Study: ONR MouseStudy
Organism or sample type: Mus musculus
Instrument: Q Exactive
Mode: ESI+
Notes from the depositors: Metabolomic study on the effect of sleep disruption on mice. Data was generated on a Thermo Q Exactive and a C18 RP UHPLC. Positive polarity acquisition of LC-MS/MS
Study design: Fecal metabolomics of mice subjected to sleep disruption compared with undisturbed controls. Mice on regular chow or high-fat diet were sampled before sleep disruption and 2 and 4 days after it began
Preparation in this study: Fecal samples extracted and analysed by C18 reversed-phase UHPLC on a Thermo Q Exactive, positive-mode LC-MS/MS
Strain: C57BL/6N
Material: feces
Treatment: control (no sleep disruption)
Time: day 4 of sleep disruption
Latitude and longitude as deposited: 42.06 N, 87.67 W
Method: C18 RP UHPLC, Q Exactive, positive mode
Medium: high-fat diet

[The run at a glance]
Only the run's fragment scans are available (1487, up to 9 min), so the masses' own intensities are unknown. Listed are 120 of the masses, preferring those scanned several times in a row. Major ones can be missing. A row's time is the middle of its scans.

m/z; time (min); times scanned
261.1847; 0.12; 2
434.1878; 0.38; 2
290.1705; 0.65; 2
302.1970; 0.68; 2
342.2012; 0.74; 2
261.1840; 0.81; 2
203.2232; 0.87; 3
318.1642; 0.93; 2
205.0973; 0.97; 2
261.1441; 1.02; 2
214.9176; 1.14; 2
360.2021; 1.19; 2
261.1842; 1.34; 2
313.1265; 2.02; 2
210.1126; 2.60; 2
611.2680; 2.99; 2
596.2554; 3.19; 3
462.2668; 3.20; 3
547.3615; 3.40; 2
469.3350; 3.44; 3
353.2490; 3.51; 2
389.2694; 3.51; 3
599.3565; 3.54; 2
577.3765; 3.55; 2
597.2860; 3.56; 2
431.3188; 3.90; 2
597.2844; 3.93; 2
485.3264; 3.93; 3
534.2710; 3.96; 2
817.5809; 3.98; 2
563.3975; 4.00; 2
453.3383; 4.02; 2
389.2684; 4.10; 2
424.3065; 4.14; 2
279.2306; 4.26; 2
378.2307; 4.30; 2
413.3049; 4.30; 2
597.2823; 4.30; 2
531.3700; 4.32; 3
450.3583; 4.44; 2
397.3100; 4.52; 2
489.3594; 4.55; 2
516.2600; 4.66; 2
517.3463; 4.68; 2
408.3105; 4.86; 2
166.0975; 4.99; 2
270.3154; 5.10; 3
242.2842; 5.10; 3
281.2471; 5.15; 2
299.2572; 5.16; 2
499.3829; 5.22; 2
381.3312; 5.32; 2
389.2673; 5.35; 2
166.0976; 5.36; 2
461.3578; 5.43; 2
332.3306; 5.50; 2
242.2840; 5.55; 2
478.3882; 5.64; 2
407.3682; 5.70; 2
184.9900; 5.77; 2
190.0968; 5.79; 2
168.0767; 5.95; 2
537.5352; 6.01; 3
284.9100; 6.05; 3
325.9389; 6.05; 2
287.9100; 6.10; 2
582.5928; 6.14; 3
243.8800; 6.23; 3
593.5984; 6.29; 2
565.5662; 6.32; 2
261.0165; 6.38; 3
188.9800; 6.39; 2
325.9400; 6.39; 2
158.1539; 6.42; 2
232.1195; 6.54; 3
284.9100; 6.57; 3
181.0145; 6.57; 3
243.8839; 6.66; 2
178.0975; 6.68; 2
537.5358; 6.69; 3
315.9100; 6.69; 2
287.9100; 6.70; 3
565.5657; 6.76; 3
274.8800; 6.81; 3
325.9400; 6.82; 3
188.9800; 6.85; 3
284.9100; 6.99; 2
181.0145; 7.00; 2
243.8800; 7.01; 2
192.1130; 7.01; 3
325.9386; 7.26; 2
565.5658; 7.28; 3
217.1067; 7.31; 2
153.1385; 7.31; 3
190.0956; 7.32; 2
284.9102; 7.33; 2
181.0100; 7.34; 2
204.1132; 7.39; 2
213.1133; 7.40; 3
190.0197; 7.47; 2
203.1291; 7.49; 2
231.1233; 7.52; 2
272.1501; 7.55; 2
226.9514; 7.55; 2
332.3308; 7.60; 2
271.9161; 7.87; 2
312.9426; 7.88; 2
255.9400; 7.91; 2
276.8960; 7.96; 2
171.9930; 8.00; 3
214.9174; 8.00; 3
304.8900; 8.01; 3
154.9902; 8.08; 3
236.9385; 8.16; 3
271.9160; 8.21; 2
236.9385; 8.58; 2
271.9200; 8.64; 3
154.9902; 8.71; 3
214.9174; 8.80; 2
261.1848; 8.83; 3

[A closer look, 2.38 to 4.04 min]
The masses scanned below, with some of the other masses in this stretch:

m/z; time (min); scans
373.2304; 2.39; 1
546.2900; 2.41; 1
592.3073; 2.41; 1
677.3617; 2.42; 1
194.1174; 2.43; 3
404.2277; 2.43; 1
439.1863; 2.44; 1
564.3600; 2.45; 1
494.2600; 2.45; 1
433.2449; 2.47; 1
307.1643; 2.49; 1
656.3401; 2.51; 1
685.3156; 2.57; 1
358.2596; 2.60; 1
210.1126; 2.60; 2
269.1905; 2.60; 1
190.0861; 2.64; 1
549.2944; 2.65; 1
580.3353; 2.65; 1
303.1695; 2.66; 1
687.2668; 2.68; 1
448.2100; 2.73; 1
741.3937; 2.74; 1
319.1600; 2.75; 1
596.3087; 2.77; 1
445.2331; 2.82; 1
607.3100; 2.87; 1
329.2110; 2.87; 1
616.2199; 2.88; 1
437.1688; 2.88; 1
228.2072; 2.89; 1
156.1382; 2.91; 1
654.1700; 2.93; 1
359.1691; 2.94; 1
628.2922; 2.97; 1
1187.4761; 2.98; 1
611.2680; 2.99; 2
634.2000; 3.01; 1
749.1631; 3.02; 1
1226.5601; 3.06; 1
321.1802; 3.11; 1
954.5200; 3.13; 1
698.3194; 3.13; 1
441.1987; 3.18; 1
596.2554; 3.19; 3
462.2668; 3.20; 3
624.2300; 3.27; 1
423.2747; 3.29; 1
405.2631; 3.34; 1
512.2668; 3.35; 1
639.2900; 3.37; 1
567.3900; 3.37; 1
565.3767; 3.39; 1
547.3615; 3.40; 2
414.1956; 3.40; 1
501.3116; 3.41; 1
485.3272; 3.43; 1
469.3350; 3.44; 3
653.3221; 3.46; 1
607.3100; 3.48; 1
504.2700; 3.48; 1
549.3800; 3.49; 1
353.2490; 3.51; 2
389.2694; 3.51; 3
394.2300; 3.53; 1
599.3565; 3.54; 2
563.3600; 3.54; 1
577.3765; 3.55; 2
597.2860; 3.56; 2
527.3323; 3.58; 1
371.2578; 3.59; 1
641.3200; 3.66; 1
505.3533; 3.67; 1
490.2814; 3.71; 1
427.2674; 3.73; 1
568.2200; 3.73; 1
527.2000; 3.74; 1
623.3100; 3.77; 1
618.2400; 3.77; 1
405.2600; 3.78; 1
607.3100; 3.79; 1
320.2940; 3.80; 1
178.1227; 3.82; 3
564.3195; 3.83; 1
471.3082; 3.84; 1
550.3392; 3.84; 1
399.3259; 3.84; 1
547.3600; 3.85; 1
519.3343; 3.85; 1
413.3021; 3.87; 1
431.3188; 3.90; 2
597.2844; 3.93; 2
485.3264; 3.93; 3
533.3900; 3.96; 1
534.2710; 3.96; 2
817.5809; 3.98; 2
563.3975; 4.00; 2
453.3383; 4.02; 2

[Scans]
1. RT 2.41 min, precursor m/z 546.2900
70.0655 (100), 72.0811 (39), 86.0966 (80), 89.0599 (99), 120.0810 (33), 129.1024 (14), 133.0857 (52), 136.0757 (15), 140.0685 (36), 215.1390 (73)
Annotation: Likely formula C27H39N5O7 ([M+H]+, ion C27H40N5O7+). Class: Polypeptides.
Peak assignments:
m/z 70.0655 C4H8N+
m/z 72.0811 C4H10N+
m/z 86.0966 C5H12N+
m/z 120.0810 C8H10N+
m/z 129.1024 C6H13N2O+
m/z 136.0757 C8H10NO+
m/z 140.0685 C5H8N4O+•
m/z 215.1390 C10H19N2O3+
Possible structures for C27H39N5O7 [M+H]+ (probability):
CC(C)C(NC(=O)C1CCCN1C(=O)C(CO)NC(=O)C1CCCN1C(=O)C(N)Cc1ccccc1)C(=O)O (in silico): 0.22
something else: 0.78

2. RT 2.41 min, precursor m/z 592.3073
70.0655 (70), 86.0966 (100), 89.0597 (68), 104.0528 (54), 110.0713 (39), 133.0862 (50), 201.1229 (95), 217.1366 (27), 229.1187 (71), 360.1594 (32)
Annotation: Fragments with one fitting formula: 133.0862 C6H13O3+, 89.0597 C4H9O2+, 86.0966 C5H12N+, 70.0655 C4H8N+. Commonly read as 133.0862 (polyethylene glycol unit), 89.0597 (polyethylene glycol unit), 86.0966 (leucine or isoleucine immonium), though other structures fit.

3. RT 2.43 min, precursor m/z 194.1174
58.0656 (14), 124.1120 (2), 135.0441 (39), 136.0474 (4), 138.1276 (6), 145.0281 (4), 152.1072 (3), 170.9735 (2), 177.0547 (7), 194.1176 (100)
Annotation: Composition C11H16NO2+; not identified further.
Peak assignments:
m/z 58.0656 C3H8N+
m/z 124.1120 C8H14N+
m/z 135.0441 C8H7O2+
m/z 138.1276 C9H16N+
m/z 152.1072 C9H14NO+
m/z 194.1176 C11H16NO2+ precursor
Possible structures for C11H16NO2 [M]+ (probability):
(4-carboxyphenyl)methyl-trimethylazanium, C[N+](C)(C)Cc1ccc(C(=O)O)cc1: 0.15
something else: 0.85

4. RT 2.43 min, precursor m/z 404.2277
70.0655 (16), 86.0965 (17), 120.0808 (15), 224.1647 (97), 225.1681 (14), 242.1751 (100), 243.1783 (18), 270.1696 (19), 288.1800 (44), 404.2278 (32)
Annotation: Likely formula C19H33NO8 ([M+H]+, ion C19H34NO8+).
Peak assignments:
m/z 70.0655 C4H8N+
m/z 86.0965 C5H12N+
m/z 120.0808 C8H10N+
m/z 224.1647 C13H22NO2+
m/z 242.1751 C13H24NO3+
m/z 270.1696 C14H24NO4+
m/z 288.1800 C14H26NO5+
m/z 404.2278 C19H34NO8+ precursor

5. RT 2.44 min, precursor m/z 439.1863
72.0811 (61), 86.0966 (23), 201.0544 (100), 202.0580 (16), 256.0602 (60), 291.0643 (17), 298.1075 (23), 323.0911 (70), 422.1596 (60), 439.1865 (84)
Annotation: Tentative composition C24H27N2O6+.
Peak assignments:
m/z 72.0811 C4H10N+
m/z 86.0966 C5H12N+
m/z 201.0544 C12H9O3+
m/z 256.0602 C14H10NO4+
m/z 291.0643 C18H11O4+
m/z 298.1075 C17H16NO4+
m/z 323.0911 C19H15O5+
m/z 422.1596 C24H24NO6+
m/z 439.1865 C24H27N2O6+ precursor

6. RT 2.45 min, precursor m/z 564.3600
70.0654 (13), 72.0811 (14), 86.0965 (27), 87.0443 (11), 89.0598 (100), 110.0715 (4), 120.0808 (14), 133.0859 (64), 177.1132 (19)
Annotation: Composition C24H54NO13+; not identified further. Class: Organooxygen compounds.
Peak assignments:
m/z 87.0443 C4H7O2+
m/z 89.0598 C4H9O2+
m/z 133.0859 C6H13O3+
m/z 177.1132 C8H17O4+

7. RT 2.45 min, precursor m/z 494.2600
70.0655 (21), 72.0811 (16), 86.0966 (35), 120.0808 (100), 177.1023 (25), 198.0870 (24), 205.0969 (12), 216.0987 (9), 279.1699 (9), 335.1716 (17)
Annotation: Likely formula C23H35N5O7 ([M+H]+, ion C23H36N5O7+). Class: Polypeptides.
Peak assignments:
m/z 70.0655 C4H8N+
m/z 72.0811 C4H10N+
m/z 86.0966 C5H12N+
m/z 120.0808 C8H10N+
m/z 177.1023 C10H13N2O+
m/z 198.0870 C8H12N3O3+
m/z 205.0969 C11H13N2O2+
m/z 216.0987 C8H14N3O4+
m/z 279.1699 C15H23N2O3+
m/z 335.1716 C16H23N4O4+

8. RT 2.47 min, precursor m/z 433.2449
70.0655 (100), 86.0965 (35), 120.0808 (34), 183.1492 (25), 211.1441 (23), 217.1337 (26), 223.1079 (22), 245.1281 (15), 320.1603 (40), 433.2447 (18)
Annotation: Likely formula C22H32N4O5 ([M+H]+, ion C22H33N4O5+). Class: Polypeptides.
Peak assignments:
m/z 70.0655 C4H8N+
m/z 86.0965 C5H12N+
m/z 120.0808 C8H10N+
m/z 183.1492 C10H19N2O+
m/z 211.1441 C11H19N2O2+
m/z 217.1337 C13H17N2O+
m/z 223.1079 C11H15N2O3+
m/z 245.1281 C14H17N2O2+
m/z 320.1603 C16H22N3O4+
m/z 433.2447 C22H33N4O5+ precursor
Possible structures for C22H32N4O5 [M+H]+ (probability):
CCC(C)C(N)C(=O)N1CCCC1C(=O)NC(Cc1ccccc1)C(=O)NCC(=O)O (in silico): 0.13
CC(C)CC(N)C(=O)N1CCCC1C(=O)NC(Cc1ccccc1)C(=O)NCC(=O)O (in silico): 0.07
something else: 0.80

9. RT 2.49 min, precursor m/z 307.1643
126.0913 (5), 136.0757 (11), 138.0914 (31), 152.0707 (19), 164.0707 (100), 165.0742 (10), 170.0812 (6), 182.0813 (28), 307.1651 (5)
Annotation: Composition C16H23N2O4+; not identified further.
Peak assignments:
m/z 126.0913 C7H12NO+
m/z 136.0757 C8H10NO+
m/z 138.0914 C8H12NO+
m/z 152.0707 C8H10NO2+
m/z 164.0707 C9H10NO2+
m/z 170.0812 C8H12NO3+
m/z 182.0813 C9H12NO3+
m/z 307.1651 C16H23N2O4+ precursor

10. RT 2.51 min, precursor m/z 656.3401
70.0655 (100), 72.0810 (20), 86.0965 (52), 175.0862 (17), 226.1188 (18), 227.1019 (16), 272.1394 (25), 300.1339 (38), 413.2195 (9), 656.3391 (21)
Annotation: Likely formula C32H45N7O8 ([M+H]+, ion C32H46N7O8+). Class: Polypeptides.
Peak assignments:
m/z 70.0655 C4H8N+
m/z 72.0810 C4H10N+
m/z 86.0965 C5H12N+
m/z 175.0862 C10H11N2O+
m/z 226.1188 C10H16N3O3+
m/z 227.1019 C10H15N2O4+
m/z 272.1394 C15H18N3O2+
m/z 300.1339 C16H18N3O3+
m/z 656.3391 C32H46N7O8+ precursor
Possible structures for C32H45N7O8 [M+H]+ (probability):
CC(C)CC(NC(=O)C(Cc1c[nH]c2ccc(O)cc12)NC(=O)C1CCCN1)C(=O)NC(CCC(N)=O)C(=O)N1CCCC1C(=O)O (in silico): 0.11
CCC(C)C(NC(=O)C(Cc1c[nH]c2ccc(O)cc12)NC(=O)C1CCCN1)C(=O)NC(CCC(N)=O)C(=O)N1CCCC1C(=O)O (in silico): 0.03
something else: 0.86

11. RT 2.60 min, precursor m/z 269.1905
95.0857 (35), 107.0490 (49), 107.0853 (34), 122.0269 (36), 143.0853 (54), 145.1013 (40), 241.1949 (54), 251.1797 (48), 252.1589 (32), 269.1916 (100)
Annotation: Formula only (level 4): ion C19H25O+; adduct uncertain.
Peak assignments:
m/z 95.0857 C7H11+
m/z 107.0490 C7H7O+
m/z 107.0853 C8H11+
m/z 143.0853 C11H11+
m/z 145.1013 C11H13+
m/z 241.1949 C18H25+
m/z 251.1797 C19H23+
m/z 269.1916 C19H25O+ precursor

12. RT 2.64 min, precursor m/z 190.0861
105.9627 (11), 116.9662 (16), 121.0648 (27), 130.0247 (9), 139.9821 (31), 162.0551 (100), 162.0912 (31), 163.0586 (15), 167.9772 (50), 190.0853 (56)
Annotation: Tentative composition C11H12NO2+. The call may need more than this one scan.
Peak assignments:
m/z 121.0648 C8H9O+
m/z 162.0551 C9H8NO2+
m/z 162.0912 C10H12NO+
m/z 190.0853 C11H12NO2+ precursor

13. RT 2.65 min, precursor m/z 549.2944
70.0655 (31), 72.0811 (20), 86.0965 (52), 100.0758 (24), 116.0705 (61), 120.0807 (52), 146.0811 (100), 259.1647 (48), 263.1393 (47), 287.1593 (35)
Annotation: Likely formula C27H40N4O8 ([M+H]+, ion C27H41N4O8+). Class: Carboxylic acids and derivatives.
Peak assignments:
m/z 70.0655 C4H8N+
m/z 72.0811 C4H10N+
m/z 86.0965 C5H12N+
m/z 100.0758 C5H10NO+
m/z 116.0705 C5H10NO2+
m/z 120.0807 C8H10N+
m/z 146.0811 C6H12NO3+
m/z 259.1647 C12H23N2O4+
m/z 263.1393 C14H19N2O3+
m/z 287.1593 C13H23N2O5+

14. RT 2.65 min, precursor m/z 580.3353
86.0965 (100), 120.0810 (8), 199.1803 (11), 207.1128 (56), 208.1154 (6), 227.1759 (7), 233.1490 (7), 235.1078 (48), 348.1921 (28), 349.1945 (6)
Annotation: Likely formula C28H45N5O8 ([M+H]+, ion C28H46N5O8+).
Peak assignments:
m/z 86.0965 C5H12N+
m/z 120.0810 C8H10N+
m/z 199.1803 C11H23N2O+
m/z 207.1128 C11H15N2O2+
m/z 227.1759 C12H23N2O2+
m/z 233.1490 C10H21N2O4+
m/z 235.1078 C12H15N2O3+
m/z 348.1921 C18H26N3O4+

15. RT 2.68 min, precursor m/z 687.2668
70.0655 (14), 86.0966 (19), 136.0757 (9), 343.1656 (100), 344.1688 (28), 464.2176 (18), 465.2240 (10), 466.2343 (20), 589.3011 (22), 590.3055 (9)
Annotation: Formula only (level 4): ion C26H48N4O13PS+; adduct uncertain.
Peak assignments:
m/z 70.0655 C4H8N+
m/z 86.0966 C5H12N+
m/z 136.0757 C8H10NO+
m/z 589.3011 C26H46N4O9P+

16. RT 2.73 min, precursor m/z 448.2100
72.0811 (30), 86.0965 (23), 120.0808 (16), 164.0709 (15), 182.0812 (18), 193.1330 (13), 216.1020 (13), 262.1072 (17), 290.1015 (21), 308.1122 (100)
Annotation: Tentative composition C22H30N3O7+. A better scan would help confirm this.
Peak assignments:
m/z 72.0811 C4H10N+
m/z 86.0965 C5H12N+
m/z 120.0808 C8H10N+
m/z 164.0709 C9H10NO2+
m/z 182.0812 C9H12NO3+
m/z 193.1330 C11H17N2O+
m/z 216.1020 C13H14NO2+
m/z 262.1072 C14H16NO4+
m/z 290.1015 C15H16NO5+
m/z 308.1122 C15H18NO6+

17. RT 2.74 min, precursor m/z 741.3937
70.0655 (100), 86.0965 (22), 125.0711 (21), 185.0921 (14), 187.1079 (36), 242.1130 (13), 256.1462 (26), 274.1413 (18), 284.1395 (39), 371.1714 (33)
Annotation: Likely formula C36H52N8O9 ([M+H]+, ion C36H53N8O9+). Class: Polypeptides.
Peak assignments:
m/z 70.0655 C4H8N+
m/z 86.0965 C5H12N+
m/z 125.0711 C6H9N2O+
m/z 185.0921 C8H13N2O3+
m/z 187.1079 C8H15N2O3+
m/z 242.1130 C10H16N3O4+
m/z 256.1462 C17H20O2+•
m/z 284.1395 C16H18N3O2+

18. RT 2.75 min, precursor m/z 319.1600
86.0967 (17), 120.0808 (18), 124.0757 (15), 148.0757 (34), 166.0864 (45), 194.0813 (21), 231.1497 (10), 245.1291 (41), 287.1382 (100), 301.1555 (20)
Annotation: Fragments with one fitting formula: 120.0808 C8H10N+, 86.0967 C5H12N+. Commonly read as 120.0808 (phenylalanine immonium), 86.0967 (leucine or isoleucine immonium), though other structures fit.

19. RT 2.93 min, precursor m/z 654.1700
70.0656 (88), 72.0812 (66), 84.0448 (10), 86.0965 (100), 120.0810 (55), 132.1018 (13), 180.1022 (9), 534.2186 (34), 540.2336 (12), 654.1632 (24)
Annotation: Fragments with one fitting formula: 120.0810 C8H10N+, 86.0965 C5H12N+, 84.0448 C4H6NO+, 72.0812 C4H10N+, 70.0656 C4H8N+. Commonly read as 120.0810 (phenylalanine immonium), 86.0965 (leucine or isoleucine immonium), 70.0656 (proline immonium), though other structures fit.

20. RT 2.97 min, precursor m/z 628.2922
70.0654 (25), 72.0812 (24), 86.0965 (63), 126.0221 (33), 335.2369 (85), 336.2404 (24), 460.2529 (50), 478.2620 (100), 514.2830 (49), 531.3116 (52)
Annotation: Fragments with one fitting formula: 86.0965 C5H12N+, 72.0812 C4H10N+, 70.0654 C4H8N+. Commonly read as 86.0965 (leucine or isoleucine immonium), 70.0654 (proline immonium), though other structures fit.

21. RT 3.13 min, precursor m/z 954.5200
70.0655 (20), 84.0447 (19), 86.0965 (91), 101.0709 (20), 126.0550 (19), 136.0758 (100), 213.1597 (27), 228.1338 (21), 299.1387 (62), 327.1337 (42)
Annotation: Fragments with one fitting formula: 101.0709 C4H9N2O+, 86.0965 C5H12N+, 84.0447 C4H6NO+, 70.0655 C4H8N+. Commonly read as 86.0965 (leucine or isoleucine immonium), 84.0447 (glutamate or glutamine fragment), 70.0655 (proline immonium), though other structures fit.

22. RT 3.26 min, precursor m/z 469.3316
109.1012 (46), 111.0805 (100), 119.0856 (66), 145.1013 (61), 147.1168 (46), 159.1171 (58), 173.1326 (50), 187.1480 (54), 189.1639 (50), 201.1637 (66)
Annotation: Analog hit: Betulonic acid | C=C(C)C1CCC2(C(=O)O)CCC3(C)C(CCC4C5(C)CCC(=O)C(C)(C)C5CCC43C)C12 | [M+H]+ | delta +13.9793 | +O -H2. Ion C30H45O4+, neutral C30H44O4. The scaffold is a hypothesis.
Peak assignments:
m/z 109.1012 C8H13+
m/z 119.0856 C9H11+
m/z 145.1013 C11H13+
m/z 147.1168 C11H15+
m/z 159.1171 C12H15+
m/z 173.1326 C13H17+
m/z 187.1480 C14H19+
m/z 189.1639 C14H21+
m/z 201.1637 C15H21+

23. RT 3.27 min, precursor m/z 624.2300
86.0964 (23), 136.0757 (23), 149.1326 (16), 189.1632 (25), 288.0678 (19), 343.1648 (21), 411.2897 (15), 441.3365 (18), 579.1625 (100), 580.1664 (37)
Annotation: Fragments with one fitting formula: 149.1326 C11H17+, 86.0964 C5H12N+. Commonly read as 86.0964 (leucine or isoleucine immonium), though other structures fit.

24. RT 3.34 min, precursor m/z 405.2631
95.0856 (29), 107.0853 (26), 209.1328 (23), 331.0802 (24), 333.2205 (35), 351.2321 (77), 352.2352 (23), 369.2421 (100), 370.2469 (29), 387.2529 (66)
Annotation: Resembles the [M+H]+ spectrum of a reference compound (CC(CCC(=O)O)C1CCC2C3C(=O)CC4CC(=O)CCC4(C)C3CCC12C, m/z 389.2686); the precursor differs by +O. Formula C24H36O5, [M+H]+. The link is tentative.
Peak assignments:
m/z 95.0856 C7H11+
m/z 107.0853 C8H11+
m/z 333.2205 C24H29O+
m/z 351.2321 C24H31O2+
m/z 369.2421 C24H33O3+
m/z 387.2529 C24H35O4+

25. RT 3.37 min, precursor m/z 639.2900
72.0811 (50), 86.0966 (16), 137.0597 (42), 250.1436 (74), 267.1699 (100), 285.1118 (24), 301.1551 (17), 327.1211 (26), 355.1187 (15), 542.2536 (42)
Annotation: Fragments with one fitting formula: 86.0966 C5H12N+, 72.0811 C4H10N+. Commonly read as 86.0966 (leucine or isoleucine immonium), though other structures fit.

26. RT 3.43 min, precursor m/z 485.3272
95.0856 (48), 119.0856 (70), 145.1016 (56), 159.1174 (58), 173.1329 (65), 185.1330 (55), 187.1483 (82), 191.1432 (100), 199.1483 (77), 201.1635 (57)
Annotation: Fragments with one fitting formula: 173.1329 C13H17+, 159.1174 C12H15+, 145.1016 C11H13+, 119.0856 C9H11+, 95.0856 C7H11+.

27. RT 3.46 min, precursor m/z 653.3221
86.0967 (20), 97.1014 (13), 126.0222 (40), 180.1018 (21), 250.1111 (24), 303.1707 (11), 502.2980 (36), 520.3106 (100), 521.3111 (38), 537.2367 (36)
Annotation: Fragments with one fitting formula: 97.1014 C7H13+, 86.0967 C5H12N+. Commonly read as 86.0967 (leucine or isoleucine immonium), though other structures fit.

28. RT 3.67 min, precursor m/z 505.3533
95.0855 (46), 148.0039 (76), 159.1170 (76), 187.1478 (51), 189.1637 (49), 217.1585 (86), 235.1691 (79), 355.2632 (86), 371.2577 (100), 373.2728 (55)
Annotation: Composition C30H49O6+; not identified further.
Peak assignments:
m/z 95.0855 C7H11+
m/z 159.1170 C12H15+
m/z 187.1478 C14H19+
m/z 189.1637 C14H21+
m/z 217.1585 C15H21O+
m/z 235.1691 C15H23O2+
m/z 355.2632 C24H35O2+
m/z 371.2577 C24H35O3+
m/z 373.2728 C24H37O3+

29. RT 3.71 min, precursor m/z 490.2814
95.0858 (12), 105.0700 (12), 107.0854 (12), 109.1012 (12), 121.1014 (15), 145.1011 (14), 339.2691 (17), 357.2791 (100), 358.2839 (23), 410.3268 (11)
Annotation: Likely formula C24H40O7S ([M+NH4]+, ion C24H44NO7S+).

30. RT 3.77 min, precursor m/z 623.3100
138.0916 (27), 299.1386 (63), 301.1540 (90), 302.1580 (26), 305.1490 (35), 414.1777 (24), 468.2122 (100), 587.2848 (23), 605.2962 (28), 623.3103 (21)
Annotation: Likely formula C33H42N4O8 ([M+H]+, ion C33H43N4O8+). Class: Tetrapyrroles and derivatives.
Peak assignments:
m/z 138.0916 C8H12NO+
m/z 299.1386 C17H19N2O3+
m/z 301.1540 C17H21N2O3+
m/z 305.1490 C16H21N2O4+
m/z 414.1777 C22H26N2O6+•
m/z 468.2122 C25H30N3O6+
m/z 587.2848 C33H39N4O6+
m/z 605.2962 C33H41N4O7+
m/z 623.3103 C33H43N4O8+ precursor

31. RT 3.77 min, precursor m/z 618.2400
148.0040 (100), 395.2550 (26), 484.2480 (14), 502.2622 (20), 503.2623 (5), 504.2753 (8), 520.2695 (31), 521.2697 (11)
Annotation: [M+Na]+ of C26H45NO10S2; a weak lead is 3-Sulfocholyltaurine, CC(CCC(=O)NCCS(=O)(=O)O)C1CCC2C3C(O)CC4CC(OS(=O)(=O)O)CCC4(C)C3CC(O)C12C or something close to it. Class: Steroids and steroid derivatives.
Peak assignments:
m/z 148.0040 C2H7NNaO3S+
m/z 520.2695 C26H43NNaO6S+
m/z 521.2697 C26H42NaO9+
Possible structures for C26H45NO10S2 [M+Na]+ (probability):
3-Sulfocholyltaurine, CC(CCC(=O)NCCS(=O)(=O)O)C1CCC2C3C(O)CC4CC(OS(=O)(=O)O)CCC4(C)C3CC(O)C12C: 0.14
CC(CCC(=O)NCCS(=O)(=O)O)C1CCC2C3C(OS(=O)(=O)O)CC4CC(O)CCC4(C)C3CC(O)C12C: 0.09
CC(CCC(=O)NCCS(=O)(=O)O)C1CCC2C3C(OS(=O)(=O)O)C(O)C4CC(O)CCC4(C)C3CCC12C: 0.07
something else: 0.70

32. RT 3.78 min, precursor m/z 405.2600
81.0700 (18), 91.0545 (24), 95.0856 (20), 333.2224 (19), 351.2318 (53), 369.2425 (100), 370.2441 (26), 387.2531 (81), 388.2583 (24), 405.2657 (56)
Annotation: Fragments with one fitting formula: 95.0856 C7H11+, 91.0545 C7H7+, 81.0700 C6H9+. Commonly read as 91.0545 (benzyl or tropylium), though other structures fit.

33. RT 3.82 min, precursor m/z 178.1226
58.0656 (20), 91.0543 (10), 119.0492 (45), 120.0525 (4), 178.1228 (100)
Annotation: Composition C11H16NO+; not identified further. Class: Benzene and substituted derivatives.
Peak assignments:
m/z 58.0656 C3H8N+
m/z 91.0543 C7H7+
m/z 119.0492 C8H7O+
m/z 178.1228 C11H16NO+ precursor
Possible structures for C11H16NO [M]+ (probability):
(3-formylphenyl)methyl-trimethylazanium, C[N+](C)(C)Cc1cccc(C=O)c1: 0.34
(2-formylphenyl)methyl-trimethylazanium, C[N+](C)(C)Cc1ccccc1C=O: 0.27
trimethyl(phenacyl)azanium, C[N+](C)(C)CC(=O)c1ccccc1: 0.16
(4-formylphenyl)methyl-trimethylazanium, C[N+](C)(C)Cc1ccc(C=O)cc1: 0.04
something else: 0.19

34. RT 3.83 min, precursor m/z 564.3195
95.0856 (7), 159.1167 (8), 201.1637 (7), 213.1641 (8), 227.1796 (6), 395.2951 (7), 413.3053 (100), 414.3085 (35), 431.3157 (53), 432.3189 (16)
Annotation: Likely formula C27H46O9S ([M+NH4]+, ion C27H50NO9S+).

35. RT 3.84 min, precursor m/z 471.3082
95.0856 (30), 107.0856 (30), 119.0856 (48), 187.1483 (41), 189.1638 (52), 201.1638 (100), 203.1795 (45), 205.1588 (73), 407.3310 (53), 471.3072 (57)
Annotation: Fragments with one fitting formula: 119.0856 C9H11+, 107.0856 C8H11+, 95.0856 C7H11+. Ranked ion formulas (unconfirmed): C29H43O5+ 0.21.

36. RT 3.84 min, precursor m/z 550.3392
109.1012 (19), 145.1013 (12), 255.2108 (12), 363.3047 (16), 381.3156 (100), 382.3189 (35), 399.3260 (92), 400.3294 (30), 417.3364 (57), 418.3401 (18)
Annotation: Likely formula C27H48O8S ([M+NH4]+, ion C27H52NO8S+).

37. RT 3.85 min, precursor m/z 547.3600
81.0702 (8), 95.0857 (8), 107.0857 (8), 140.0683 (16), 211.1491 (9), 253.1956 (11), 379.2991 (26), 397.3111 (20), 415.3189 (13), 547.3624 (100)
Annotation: Tentative composition C32H51O7+. A better scan would help confirm this.
Peak assignments:
m/z 81.0702 C6H9+
m/z 95.0857 C7H11+
m/z 107.0857 C8H11+
m/z 211.1491 C16H19+
m/z 253.1956 C19H25+
m/z 379.2991 C27H39O+
m/z 397.3111 C27H41O2+
m/z 415.3189 C27H43O3+
m/z 547.3624 C32H51O7+ precursor

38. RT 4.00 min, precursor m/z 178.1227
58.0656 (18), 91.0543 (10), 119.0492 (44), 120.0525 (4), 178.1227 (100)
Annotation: Composition C11H16NO+; not identified further. Class: Benzene and substituted derivatives.
Peak assignments:
m/z 58.0656 C3H8N+
m/z 91.0543 C7H7+
m/z 119.0492 C8H7O+
m/z 178.1227 C11H16NO+ precursor
Possible structures for C11H16NO [M]+ (probability):
(3-formylphenyl)methyl-trimethylazanium, C[N+](C)(C)Cc1cccc(C=O)c1: 0.34
(2-formylphenyl)methyl-trimethylazanium, C[N+](C)(C)Cc1ccccc1C=O: 0.27
trimethyl(phenacyl)azanium, C[N+](C)(C)CC(=O)c1ccccc1: 0.16
(4-formylphenyl)methyl-trimethylazanium, C[N+](C)(C)Cc1ccc(C=O)cc1: 0.04
something else: 0.19

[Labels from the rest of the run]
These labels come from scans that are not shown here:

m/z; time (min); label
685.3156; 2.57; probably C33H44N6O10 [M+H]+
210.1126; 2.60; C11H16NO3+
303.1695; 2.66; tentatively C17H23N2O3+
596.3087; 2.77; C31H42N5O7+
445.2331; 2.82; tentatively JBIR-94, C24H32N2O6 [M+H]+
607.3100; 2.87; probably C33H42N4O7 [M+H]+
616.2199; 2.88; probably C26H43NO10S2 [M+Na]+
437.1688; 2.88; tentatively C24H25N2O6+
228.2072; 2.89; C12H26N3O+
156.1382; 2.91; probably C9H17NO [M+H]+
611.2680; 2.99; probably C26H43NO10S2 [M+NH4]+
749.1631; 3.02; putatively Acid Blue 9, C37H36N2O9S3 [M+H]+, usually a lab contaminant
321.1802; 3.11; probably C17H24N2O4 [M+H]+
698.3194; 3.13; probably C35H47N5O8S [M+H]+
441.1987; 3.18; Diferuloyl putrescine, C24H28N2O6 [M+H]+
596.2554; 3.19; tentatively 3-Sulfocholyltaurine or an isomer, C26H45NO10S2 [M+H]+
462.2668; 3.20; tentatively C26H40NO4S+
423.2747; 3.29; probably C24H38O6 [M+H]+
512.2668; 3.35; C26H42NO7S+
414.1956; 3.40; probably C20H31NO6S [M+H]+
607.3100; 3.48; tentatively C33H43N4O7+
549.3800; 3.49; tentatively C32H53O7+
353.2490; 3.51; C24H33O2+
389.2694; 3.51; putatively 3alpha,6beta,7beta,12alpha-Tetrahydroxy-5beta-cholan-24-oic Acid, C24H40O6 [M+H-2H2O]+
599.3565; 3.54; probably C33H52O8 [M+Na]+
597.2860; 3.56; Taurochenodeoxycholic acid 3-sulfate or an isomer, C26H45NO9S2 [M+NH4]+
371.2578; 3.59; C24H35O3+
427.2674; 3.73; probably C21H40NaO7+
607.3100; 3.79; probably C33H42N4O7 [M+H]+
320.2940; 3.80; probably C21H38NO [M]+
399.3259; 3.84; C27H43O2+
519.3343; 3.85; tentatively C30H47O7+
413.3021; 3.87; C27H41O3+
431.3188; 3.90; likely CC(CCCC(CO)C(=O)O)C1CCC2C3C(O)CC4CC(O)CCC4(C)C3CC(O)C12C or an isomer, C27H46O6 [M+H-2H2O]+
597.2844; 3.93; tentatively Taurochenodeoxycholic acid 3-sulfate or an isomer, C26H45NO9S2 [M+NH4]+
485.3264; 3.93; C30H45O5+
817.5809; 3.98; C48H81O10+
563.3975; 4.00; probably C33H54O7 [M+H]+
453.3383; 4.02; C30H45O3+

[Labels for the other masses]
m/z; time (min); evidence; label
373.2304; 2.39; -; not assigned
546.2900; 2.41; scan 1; probably C27H39N5O7 [M+H]+
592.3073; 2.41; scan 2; not assigned
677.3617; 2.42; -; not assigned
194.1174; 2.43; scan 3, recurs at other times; C11H16NO2+ (perhaps background, or a peak's tail)
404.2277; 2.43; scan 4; probably C19H33NO8 [M+H]+
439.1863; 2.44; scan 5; tentatively C24H27N2O6+
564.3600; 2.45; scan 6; C24H54NO13+
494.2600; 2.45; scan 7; probably C23H35N5O7 [M+H]+
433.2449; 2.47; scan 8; probably C22H32N4O5 [M+H]+
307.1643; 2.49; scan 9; C16H23N2O4+
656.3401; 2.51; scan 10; probably C32H45N7O8 [M+H]+
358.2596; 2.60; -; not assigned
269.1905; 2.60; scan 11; C19H25O+
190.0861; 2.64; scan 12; tentatively C11H12NO2+
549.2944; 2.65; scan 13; probably C27H40N4O8 [M+H]+
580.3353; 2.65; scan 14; probably C28H45N5O8 [M+H]+
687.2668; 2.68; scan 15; C26H48N4O13PS+
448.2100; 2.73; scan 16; tentatively C22H30N3O7+
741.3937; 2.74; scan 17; probably C36H52N8O9 [M+H]+
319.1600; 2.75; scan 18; not assigned
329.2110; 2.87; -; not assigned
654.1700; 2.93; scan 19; not assigned
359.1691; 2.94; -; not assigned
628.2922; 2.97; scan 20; not assigned
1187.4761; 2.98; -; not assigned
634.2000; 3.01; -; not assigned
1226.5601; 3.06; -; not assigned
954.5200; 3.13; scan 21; not assigned
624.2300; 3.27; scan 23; not assigned
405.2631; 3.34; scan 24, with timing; probably [M+H-H2O]+ of the molecule that gives 423.2747 (C24H38O6)
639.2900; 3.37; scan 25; not assigned
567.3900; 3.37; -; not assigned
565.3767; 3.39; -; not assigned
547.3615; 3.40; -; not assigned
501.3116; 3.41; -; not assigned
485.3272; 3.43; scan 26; not assigned
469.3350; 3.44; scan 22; probably C30H44O4 [M+H]+
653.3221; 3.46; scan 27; not assigned
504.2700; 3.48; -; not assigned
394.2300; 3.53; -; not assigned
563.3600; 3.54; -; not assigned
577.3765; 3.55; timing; probably [M+H]+ of the molecule that gives 599.3565 (C33H52O8)
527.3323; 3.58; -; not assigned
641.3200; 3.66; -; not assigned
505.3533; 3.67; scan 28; C30H49O6+
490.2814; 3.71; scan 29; probably C24H40O7S [M+NH4]+
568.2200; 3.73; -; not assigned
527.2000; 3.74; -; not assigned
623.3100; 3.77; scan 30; probably C33H42N4O8 [M+H]+
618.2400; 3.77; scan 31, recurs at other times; tentatively 3-Sulfocholyltaurine or an isomer, C26H45NO10S2 [M+Na]+ (perhaps background, or a peak's tail)
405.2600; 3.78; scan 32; not assigned
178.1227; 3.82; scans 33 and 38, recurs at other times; C11H16NO+ (perhaps background, or a peak's tail)
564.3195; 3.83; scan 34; probably C27H46O9S [M+NH4]+
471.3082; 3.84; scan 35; not assigned
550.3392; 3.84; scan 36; probably C27H48O8S [M+NH4]+
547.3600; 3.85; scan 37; tentatively C32H51O7+
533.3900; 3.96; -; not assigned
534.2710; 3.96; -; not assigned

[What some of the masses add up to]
- At 3.29 min, 2 masses probably come from one molecule, C24H38O6: 423.2747 [M+H]+ and 405.2631 [M+H-H2O]+.
- At 3.54 min, 2 masses probably come from one molecule, C33H52O8: 599.3565 [M+Na]+ and 577.3765 [M+H]+.